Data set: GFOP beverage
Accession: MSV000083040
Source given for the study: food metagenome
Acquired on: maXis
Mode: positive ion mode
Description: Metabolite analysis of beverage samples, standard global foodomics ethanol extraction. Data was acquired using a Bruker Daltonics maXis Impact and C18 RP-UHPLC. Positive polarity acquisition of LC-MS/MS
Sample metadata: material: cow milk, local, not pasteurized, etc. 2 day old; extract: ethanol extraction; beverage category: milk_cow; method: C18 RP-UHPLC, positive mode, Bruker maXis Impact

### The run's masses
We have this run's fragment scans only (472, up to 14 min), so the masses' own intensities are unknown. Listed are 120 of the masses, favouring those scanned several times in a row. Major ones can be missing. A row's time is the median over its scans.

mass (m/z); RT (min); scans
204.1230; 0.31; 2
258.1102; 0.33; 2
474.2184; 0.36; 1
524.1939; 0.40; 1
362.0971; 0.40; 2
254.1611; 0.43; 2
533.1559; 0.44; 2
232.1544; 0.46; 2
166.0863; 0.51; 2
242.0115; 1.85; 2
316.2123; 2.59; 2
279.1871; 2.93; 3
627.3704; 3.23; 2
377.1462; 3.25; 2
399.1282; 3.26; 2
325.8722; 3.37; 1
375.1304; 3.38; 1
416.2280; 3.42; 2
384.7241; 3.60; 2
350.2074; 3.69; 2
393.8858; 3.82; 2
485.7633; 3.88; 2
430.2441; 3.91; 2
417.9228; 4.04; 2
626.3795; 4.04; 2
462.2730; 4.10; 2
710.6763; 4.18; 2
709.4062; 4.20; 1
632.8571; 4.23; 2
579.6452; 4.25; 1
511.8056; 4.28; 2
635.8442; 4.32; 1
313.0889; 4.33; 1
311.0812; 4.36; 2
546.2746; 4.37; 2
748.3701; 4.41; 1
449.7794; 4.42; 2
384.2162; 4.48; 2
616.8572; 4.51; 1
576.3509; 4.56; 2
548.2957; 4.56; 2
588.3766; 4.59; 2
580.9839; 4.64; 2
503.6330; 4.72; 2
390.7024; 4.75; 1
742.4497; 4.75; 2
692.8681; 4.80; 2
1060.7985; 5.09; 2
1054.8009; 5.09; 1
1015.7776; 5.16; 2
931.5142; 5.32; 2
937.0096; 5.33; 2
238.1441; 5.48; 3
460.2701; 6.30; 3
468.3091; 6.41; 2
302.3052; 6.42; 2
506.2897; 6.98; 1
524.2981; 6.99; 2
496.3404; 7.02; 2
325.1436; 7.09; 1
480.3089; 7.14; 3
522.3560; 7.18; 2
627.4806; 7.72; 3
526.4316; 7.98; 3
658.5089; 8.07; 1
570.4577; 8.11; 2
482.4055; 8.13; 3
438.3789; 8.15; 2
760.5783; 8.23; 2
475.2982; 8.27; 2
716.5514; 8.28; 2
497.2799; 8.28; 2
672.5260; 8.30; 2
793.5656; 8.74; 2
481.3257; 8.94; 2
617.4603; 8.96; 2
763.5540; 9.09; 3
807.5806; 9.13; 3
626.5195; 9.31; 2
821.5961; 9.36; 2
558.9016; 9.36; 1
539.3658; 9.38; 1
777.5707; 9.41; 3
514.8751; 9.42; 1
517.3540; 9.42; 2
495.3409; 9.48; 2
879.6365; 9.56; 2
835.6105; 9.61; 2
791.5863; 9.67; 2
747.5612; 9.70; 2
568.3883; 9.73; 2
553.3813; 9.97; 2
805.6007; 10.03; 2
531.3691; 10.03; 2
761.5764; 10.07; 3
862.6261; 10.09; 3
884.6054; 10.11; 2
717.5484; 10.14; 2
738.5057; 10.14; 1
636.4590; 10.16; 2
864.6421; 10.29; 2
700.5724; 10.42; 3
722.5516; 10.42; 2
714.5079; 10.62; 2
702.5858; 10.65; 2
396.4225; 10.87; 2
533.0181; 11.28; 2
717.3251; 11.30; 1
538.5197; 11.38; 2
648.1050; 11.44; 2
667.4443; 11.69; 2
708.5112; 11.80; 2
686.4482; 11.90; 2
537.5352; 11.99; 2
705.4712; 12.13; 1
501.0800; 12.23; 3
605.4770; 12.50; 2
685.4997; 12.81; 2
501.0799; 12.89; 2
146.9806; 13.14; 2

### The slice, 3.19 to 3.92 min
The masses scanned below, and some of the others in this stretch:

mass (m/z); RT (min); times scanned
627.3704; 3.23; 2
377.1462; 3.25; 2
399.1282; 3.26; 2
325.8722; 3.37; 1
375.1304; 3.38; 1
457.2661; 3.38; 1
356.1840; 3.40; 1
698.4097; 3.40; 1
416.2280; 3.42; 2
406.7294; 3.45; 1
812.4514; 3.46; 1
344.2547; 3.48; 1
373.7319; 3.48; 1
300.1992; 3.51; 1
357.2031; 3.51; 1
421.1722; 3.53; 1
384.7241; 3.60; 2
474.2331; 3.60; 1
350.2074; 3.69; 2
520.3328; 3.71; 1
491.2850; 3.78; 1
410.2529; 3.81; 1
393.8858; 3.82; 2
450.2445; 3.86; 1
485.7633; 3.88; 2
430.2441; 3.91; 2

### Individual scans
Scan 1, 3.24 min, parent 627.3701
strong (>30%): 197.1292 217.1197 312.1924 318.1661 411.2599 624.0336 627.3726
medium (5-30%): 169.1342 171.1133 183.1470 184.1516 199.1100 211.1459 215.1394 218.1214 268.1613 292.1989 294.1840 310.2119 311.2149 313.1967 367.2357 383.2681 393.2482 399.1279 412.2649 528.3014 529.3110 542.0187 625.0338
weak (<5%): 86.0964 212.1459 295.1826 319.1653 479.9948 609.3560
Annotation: The ion is C29H51N6O9+. Likely class: Polypeptides.
Peak formulas, by exact mass:
- 86.0964 C5H12N+
- 169.1342 C9H17N2O+
- 171.1133 C8H15N2O2+
- 197.1292 C10H17N2O2+
- 215.1394 C10H19N2O3+
- 268.1613 C8H22N5O5+
- 292.1989 C11H26N5O4+
- 312.1924 C15H26N3O4+
- 318.1661 C13H24N3O6+
- 319.1653 C17H23N2O4+
- 528.3014 C24H42N5O8+ (loss of C5H9NO)
- 529.3110 C26H45N2O9+ (loss of C3H6N4)
- 627.3726 C29H51N6O9+ (precursor)

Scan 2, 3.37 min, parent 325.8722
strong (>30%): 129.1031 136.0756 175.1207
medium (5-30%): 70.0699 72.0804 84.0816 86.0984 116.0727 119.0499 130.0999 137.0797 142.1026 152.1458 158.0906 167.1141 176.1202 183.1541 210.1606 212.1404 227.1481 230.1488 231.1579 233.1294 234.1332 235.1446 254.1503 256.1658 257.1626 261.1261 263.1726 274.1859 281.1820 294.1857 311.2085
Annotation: Fragments with one fitting formula: 84.0816 C5H10N+, 72.0804 C4H10N+.

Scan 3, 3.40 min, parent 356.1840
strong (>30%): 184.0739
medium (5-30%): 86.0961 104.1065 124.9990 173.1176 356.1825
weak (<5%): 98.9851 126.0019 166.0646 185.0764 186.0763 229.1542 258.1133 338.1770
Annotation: Likely the lipid LPC 6:0 (C14H30NO7P, [M+H]+).
Peak formulas, by exact mass:
- 86.0961 C5H12N+
- 104.1065 C5H14NO+
- 173.1176 C9H17O3+
- 184.0739 C5H15NO4P+
- 356.1825 C14H31NO7P+ (precursor)

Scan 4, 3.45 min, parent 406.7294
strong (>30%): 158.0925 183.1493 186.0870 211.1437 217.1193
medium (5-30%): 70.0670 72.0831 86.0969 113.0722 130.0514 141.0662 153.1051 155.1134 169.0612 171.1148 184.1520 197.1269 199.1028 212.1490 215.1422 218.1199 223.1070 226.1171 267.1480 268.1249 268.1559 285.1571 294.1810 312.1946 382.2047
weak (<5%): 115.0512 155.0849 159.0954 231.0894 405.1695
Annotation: Fragments with one fitting formula: 169.0612 C7H9N2O3+, 158.0925 C6H12N3O2+, 141.0662 C6H9N2O2+, 86.0969 C5H12N+.

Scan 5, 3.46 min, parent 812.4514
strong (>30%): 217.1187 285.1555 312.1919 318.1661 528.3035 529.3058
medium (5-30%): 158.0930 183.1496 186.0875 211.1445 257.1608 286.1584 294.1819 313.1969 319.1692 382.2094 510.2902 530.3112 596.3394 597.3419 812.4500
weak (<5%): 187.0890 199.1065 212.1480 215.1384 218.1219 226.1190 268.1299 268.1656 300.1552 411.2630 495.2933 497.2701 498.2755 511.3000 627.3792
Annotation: C36H62N9O12+; most likely C36H61N9O12 as [M+H]+. No structure assigned.
Peak formulas, by exact mass:
- 158.0930 C6H12N3O2+
- 183.1496 C10H19N2O+
- 186.0875 C7H12N3O3+
- 211.1445 C11H19N2O2+
- 217.1187 C9H17N2O4+
- 257.1608 C11H21N4O3+
- 294.1819 C15H24N3O3+
- 312.1919 C15H26N3O4+
- 318.1661 C13H24N3O6+
- 812.4500 C36H62N9O12+ (precursor)

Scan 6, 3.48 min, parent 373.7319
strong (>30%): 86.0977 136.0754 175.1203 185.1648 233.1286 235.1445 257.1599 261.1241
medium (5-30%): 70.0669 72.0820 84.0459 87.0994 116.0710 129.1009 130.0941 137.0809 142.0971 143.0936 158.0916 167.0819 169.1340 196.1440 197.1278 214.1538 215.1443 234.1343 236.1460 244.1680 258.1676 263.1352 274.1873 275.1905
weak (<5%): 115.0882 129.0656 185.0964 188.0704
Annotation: Fragments with one fitting formula: 169.1340 C9H17N2O+, 167.0819 C8H11N2O2+, 142.0971 C6H12N3O+, 116.0710 C5H10NO2+.

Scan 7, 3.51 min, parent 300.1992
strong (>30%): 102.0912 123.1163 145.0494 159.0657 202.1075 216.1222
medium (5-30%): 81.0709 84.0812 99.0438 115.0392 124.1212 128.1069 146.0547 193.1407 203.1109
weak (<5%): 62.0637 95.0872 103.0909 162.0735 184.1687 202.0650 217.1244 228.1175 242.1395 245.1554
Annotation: Probably not a sample metabolite as such: magnesium adduct ion, MgC12H31NO4Na+.

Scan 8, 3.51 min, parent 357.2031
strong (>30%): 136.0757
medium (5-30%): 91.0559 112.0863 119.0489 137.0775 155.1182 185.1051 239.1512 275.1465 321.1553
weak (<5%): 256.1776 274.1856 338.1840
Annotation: Fragments with one fitting formula: 155.1182 C8H15N2O+, 112.0863 C5H10N3+.

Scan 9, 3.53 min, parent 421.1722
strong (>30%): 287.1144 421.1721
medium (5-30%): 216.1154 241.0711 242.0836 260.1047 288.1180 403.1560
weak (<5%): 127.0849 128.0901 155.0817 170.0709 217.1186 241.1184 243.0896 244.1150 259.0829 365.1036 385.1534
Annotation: C19H25N4O7+; most likely C19H24N4O7 as [M+H]+. No structure assigned.
Possible structures for C19H24N4O7 [M+H]+ (probability):
- Cc1cc2nc3c(=O)[nH]c(=O)nc-3n(CC(O)C(O)C(O)CO)c2cc1CCCO (in silico) 0.08
- Cc1cc2nc3c(=O)n(C(C)O)c(=O)nc-3n(CC(O)C(O)C(O)CO)c2cc1C 0.04
- something else 0.88
Peak formulas, by exact mass:
- 241.0711 C11H13O6+
- 421.1721 C19H25N4O7+ (precursor)

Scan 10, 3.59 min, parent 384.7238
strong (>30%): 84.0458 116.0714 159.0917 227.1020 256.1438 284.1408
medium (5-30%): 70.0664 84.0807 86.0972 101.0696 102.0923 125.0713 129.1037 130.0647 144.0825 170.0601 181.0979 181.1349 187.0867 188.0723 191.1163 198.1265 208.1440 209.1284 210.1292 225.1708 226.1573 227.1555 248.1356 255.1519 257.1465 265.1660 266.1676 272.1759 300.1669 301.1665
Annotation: Fragments with one fitting formula: 159.0917 C10H11N2+, 130.0647 C9H8N+, 125.0713 C6H9N2O+, 116.0714 C5H10NO2+, 102.0923 C5H12NO+, 86.0972 C5H12N+, 84.0807 C5H10N+.

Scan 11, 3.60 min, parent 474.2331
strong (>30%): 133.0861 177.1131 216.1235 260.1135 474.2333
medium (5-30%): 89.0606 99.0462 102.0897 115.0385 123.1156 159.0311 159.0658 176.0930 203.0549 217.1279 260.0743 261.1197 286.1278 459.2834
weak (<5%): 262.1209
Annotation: Tentative composition C22H36NO10+.
Peak formulas, by exact mass:
- 89.0606 C4H9O2+
- 115.0385 C5H7O3+
- 133.0861 C6H13O3+
- 159.0658 C7H11O4+
- 176.0930 C7H14NO4+
- 177.1131 C8H17O4+
- 203.0549 C8H11O6+
- 216.1235 C10H18NO4+
- 260.1135 C11H18NO6+
- 286.1278 C13H20NO6+
- 474.2333 C22H36NO10+ (precursor)

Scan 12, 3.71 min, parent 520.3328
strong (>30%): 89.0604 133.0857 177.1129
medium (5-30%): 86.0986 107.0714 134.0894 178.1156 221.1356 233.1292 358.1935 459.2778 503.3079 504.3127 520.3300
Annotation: C22H46O12, seen as [M+NH4]+; assigned to undecaethylene glycol, OCCOCCOCCOCCOCCOCCOCCOCCOCCOCCOCCO. Likely class: Organooxygen compounds.
Possible structures for C22H46O12 [M+NH4]+ (probability):
- undecaethylene glycol, OCCOCCOCCOCCOCCOCCOCCOCCOCCOCCOCCO 0.91
- something else 0.09
Peak formulas, by exact mass:
- 89.0604 C4H9O2+ (*CCOCCO)
- 107.0714 C4H11O3+ (*OCCOCCO)
- 133.0857 C6H13O3+ (*CCOCCOCCO)
- 177.1129 C8H17O4+ (*CCOCCOCCOCCO)
- 503.3079 C22H47O12+ (loss of NH3)
- 520.3300 C22H50NO12+ (precursor)

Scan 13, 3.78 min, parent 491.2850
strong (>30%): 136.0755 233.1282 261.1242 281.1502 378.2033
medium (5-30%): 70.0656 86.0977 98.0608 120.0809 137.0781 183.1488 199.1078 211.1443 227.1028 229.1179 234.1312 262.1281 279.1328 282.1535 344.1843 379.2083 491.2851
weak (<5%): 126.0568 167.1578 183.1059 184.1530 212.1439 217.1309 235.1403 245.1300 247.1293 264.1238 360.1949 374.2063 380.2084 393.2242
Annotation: C25H39N4O6+; most likely C25H38N4O6 as [M+H]+. No structure assigned. Likely class: Polypeptides.
Possible structures for C25H38N4O6 [M+H]+ (probability):
- CCC(C)C(N)C(=O)N1CCCC1C(=O)NC(Cc1ccc(O)cc1)C(=O)NC(C(=O)O)C(C)C (in silico) 0.11
- CC(C)CC(N)C(=O)N1CCCC1C(=O)NC(Cc1ccc(O)cc1)C(=O)NC(C(=O)O)C(C)C (in silico) 0.08
- something else 0.81
Peak formulas, by exact mass:
- 70.0656 C4H8N+
- 98.0608 C5H8NO+
- 120.0809 C8H10N+
- 136.0755 C8H10NO+
- 183.1488 C10H19N2O+
- 199.1078 C9H15N2O3+
- 211.1443 C11H19N2O2+
- 227.1028 C10H15N2O4+
- 229.1179 C10H17N2O4+
- 233.1282 C13H17N2O2+
- 235.1403 C8H19N4O4+
- 261.1242 C14H17N2O3+
- 281.1502 C14H21N2O4+
- 344.1843 C18H24N4O3+•
- 374.2063 C20H28N3O4+
- 378.2033 C19H28N3O5+
- 491.2851 C25H39N4O6+ (precursor)

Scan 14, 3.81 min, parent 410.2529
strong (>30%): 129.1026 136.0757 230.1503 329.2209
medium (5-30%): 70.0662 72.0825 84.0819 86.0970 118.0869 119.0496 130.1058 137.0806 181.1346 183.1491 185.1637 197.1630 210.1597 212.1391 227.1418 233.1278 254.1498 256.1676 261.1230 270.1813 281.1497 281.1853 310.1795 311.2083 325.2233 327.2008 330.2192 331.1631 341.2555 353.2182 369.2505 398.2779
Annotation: Fragments with one fitting formula: 129.1026 C6H13N2O+, 118.0869 C5H12NO2+, 86.0970 C5H12N+.

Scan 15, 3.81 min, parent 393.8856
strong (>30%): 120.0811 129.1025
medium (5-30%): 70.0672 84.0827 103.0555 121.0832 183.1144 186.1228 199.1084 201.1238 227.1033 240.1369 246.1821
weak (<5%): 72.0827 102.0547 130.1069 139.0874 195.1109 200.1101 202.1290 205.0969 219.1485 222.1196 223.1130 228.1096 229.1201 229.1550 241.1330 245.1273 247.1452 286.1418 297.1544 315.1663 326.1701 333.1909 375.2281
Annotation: Fragments with one fitting formula: 129.1025 C6H13N2O+, 120.0811 C8H10N+.

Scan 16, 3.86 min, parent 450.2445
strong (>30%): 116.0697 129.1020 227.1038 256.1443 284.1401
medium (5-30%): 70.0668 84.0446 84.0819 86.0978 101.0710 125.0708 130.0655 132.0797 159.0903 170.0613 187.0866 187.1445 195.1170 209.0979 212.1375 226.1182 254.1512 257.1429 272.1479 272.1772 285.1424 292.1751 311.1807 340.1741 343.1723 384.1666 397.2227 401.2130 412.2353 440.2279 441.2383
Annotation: Fragments with one fitting formula: 130.0655 C9H8N+, 101.0710 C4H9N2O+, 84.0446 C4H6NO+.

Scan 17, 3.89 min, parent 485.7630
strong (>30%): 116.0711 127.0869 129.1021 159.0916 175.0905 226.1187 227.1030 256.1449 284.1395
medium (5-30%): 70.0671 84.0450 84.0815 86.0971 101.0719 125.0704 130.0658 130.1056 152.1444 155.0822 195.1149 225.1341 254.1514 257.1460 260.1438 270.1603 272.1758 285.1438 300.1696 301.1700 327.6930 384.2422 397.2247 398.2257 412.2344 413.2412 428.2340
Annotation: Fragments with one fitting formula: 159.0916 C10H11N2+, 152.1444 C10H18N+, 130.0658 C9H8N+, 127.0869 C6H11N2O+, 116.0711 C5H10NO2+, 86.0971 C5H12N+, 84.0815 C5H10N+, 84.0450 C4H6NO+.

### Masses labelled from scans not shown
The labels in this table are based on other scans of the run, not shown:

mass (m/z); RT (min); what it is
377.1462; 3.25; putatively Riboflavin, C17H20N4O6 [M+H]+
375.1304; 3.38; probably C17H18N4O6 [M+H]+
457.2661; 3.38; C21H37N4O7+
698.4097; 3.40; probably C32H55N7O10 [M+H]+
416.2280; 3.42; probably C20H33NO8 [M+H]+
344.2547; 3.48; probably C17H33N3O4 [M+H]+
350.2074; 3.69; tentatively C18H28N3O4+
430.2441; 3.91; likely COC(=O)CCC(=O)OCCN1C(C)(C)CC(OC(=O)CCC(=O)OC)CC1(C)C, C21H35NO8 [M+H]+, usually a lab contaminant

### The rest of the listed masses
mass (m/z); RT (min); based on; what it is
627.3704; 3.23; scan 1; C29H51N6O9+
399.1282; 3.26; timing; probably [M+Na]+ of the molecule that gives 377.1462 (putatively Riboflavin)
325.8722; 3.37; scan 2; unknown
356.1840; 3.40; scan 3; likely LPC 6:0, C14H30NO7P [M+H]+
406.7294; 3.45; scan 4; unknown
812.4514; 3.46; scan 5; probably C36H61N9O12 [M+H]+
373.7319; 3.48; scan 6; unknown
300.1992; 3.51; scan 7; probably a magnesium adduct ion
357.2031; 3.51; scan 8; unknown
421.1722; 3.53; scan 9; probably C19H24N4O7 [M+H]+
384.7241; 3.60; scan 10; unknown
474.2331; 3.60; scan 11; tentatively C22H36NO10+
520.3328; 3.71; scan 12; undecaethylene glycol, C22H46O12 [M+NH4]+, usually a lab contaminant
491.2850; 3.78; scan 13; probably C25H38N4O6 [M+H]+
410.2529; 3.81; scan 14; unknown
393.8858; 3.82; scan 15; unknown
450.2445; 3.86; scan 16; unknown
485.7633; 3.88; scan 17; unknown

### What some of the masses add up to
- At 3.25 min, 2 masses probably come from one molecule, putatively Riboflavin (C17H20N4O6): 377.1462 [M+H]+ and 399.1282 [M+Na]+.